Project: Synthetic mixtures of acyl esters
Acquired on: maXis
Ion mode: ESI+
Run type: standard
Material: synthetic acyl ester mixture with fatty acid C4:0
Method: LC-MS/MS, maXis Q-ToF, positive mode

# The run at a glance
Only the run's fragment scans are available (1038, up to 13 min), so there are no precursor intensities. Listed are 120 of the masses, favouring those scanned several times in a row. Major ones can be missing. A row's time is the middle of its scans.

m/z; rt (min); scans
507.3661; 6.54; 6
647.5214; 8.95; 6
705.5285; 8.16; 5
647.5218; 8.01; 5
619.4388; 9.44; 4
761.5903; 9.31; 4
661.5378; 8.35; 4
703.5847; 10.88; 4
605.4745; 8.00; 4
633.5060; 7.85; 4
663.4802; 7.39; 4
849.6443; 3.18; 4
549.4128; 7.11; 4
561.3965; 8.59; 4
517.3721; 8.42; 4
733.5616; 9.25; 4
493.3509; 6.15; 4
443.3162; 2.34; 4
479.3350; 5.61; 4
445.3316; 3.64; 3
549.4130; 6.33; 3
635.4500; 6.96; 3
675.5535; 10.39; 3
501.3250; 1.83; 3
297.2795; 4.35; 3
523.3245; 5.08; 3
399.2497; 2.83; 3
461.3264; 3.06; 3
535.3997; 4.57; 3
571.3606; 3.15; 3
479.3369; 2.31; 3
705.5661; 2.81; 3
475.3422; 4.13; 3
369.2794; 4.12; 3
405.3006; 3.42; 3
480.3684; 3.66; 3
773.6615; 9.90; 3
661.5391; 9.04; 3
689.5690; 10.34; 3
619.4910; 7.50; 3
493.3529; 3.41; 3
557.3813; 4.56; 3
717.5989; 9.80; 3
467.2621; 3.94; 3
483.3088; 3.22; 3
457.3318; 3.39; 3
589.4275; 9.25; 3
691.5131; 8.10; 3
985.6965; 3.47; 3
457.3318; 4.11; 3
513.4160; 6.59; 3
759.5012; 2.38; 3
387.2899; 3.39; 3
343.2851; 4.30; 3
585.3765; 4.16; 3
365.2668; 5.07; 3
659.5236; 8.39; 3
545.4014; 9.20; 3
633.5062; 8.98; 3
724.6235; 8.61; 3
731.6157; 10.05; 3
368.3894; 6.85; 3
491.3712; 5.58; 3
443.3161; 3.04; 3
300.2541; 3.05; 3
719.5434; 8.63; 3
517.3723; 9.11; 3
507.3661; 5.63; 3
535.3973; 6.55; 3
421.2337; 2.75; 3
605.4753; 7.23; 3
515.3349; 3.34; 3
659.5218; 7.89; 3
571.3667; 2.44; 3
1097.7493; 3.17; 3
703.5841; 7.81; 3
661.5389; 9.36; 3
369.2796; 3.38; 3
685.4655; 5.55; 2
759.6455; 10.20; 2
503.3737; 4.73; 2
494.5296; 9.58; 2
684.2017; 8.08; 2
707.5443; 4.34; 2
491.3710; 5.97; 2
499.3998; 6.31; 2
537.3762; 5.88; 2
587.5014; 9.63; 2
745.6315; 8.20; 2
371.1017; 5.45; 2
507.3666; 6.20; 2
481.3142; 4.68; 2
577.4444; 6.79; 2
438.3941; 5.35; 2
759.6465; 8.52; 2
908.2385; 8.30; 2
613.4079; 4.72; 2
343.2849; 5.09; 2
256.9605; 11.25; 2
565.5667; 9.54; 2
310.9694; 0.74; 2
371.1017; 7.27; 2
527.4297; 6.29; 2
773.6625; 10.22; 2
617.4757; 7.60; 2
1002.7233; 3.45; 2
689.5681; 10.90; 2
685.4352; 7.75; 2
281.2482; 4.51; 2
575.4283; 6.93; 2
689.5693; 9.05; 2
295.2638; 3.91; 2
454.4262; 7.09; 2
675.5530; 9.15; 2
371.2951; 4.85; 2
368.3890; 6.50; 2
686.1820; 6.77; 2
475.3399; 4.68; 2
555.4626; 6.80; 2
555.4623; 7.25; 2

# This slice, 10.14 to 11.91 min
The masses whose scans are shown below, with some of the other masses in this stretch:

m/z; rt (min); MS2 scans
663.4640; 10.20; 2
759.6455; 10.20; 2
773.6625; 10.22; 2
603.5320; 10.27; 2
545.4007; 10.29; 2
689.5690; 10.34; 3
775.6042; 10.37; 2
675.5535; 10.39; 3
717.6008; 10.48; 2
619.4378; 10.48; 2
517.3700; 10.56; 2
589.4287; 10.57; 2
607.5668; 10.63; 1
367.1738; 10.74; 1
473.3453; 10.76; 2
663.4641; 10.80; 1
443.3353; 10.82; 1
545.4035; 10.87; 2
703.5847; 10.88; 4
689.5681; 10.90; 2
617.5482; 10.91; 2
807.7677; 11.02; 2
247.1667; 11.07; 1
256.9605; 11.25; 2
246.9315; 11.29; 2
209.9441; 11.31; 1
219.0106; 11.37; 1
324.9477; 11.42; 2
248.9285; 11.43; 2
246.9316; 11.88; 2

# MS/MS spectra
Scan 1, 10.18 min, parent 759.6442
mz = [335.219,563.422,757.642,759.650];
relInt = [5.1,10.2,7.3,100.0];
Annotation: Tentative composition C46H88NaO6+. A better scan would help confirm this.

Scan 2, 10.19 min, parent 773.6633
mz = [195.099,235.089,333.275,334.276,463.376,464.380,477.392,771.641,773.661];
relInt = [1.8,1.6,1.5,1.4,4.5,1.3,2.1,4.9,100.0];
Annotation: Tentative composition C47H90NaO6+.

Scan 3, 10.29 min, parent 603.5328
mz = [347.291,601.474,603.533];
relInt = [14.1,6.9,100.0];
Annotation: Ion C37H72NaO4+, likely [M+Na]+ of C37H72O4; structure open. This ion alone may not settle the call.

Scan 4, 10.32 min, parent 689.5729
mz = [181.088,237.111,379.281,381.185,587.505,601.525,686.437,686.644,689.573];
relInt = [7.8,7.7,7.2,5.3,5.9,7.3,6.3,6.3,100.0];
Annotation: Tentative composition C43H77O6+.

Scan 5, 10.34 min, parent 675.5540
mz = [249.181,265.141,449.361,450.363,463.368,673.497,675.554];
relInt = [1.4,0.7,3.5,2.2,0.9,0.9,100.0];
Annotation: Tentative composition C40H76NaO6+. A better scan would help confirm this.

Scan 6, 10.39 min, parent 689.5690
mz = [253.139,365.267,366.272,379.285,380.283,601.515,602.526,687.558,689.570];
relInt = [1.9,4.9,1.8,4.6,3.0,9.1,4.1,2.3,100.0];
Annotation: Tentative composition C41H78NaO6+.

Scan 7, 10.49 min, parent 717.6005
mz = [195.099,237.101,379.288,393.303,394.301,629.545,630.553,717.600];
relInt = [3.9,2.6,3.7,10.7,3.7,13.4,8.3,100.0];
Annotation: Tentative composition C43H82NaO6+.

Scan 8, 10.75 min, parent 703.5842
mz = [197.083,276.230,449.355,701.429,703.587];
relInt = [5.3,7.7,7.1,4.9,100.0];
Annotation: Ion formula C42H80NaO6+; adduct and structure open. A better scan would help confirm this.

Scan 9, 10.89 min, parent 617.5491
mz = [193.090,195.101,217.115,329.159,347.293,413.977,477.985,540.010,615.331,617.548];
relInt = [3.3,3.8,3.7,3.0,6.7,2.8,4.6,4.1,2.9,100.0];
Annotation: Tentative composition C38H74NaO4+. A better scan would help confirm this.

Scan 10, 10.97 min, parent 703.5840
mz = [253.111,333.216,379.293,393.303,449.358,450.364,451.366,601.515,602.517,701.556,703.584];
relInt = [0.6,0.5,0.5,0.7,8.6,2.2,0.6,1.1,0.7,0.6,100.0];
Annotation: Ion C42H80NaO6+, likely [M+Na]+ of C42H80O6; structure open. Likely class: Glycerolipids. A better scan would help confirm this.

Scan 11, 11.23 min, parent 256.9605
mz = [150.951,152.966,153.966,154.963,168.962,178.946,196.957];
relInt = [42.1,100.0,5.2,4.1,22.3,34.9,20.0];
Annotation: Likely inorganic or metal-containing ion.

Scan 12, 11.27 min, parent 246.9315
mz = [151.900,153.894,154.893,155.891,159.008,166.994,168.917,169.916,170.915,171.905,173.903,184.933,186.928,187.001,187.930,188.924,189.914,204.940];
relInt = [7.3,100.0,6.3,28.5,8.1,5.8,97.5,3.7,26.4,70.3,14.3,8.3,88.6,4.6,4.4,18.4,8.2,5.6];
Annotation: Likely inorganic or metal-containing ion.

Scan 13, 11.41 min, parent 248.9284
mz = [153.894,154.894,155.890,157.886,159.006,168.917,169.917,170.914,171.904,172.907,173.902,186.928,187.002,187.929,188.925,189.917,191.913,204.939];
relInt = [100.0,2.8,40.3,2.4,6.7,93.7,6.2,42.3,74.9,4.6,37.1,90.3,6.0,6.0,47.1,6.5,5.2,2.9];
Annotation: Likely inorganic or metal-containing ion.

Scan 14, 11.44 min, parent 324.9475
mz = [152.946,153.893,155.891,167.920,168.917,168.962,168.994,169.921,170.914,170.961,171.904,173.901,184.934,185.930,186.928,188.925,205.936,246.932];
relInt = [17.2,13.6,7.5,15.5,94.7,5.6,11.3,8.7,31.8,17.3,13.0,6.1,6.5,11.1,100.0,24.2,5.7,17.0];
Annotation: Likely inorganic or metal-containing ion.

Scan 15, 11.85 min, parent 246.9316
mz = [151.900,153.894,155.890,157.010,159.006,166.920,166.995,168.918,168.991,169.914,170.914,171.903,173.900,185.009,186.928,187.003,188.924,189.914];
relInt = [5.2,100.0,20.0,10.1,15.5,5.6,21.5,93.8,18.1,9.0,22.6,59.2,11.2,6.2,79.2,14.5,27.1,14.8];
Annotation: Likely inorganic or metal-containing ion.

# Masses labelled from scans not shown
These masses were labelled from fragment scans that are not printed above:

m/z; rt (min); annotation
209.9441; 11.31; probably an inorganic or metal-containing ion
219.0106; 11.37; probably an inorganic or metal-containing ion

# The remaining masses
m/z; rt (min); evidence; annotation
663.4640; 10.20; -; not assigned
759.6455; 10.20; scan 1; tentatively C46H88NaO6+
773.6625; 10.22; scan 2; tentatively C47H90NaO6+
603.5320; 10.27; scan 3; probably C37H72O4 [M+Na]+
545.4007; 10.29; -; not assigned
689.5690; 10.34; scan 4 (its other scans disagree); tentatively C43H77O6+
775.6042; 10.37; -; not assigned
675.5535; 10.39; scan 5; tentatively C40H76NaO6+
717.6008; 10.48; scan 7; tentatively C43H82NaO6+
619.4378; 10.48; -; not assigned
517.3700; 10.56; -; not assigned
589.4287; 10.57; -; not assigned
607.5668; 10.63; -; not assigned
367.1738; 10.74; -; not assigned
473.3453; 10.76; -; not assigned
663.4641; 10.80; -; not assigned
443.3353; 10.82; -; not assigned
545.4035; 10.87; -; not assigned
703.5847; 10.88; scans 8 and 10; probably C42H80O6 [M+Na]+
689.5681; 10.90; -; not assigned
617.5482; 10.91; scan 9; tentatively C38H74NaO4+
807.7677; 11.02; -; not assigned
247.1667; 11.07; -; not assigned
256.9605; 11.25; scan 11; probably an inorganic or metal-containing ion
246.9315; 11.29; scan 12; probably an inorganic or metal-containing ion
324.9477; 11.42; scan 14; probably an inorganic or metal-containing ion
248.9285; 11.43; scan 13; probably an inorganic or metal-containing ion
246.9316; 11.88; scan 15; probably an inorganic or metal-containing ion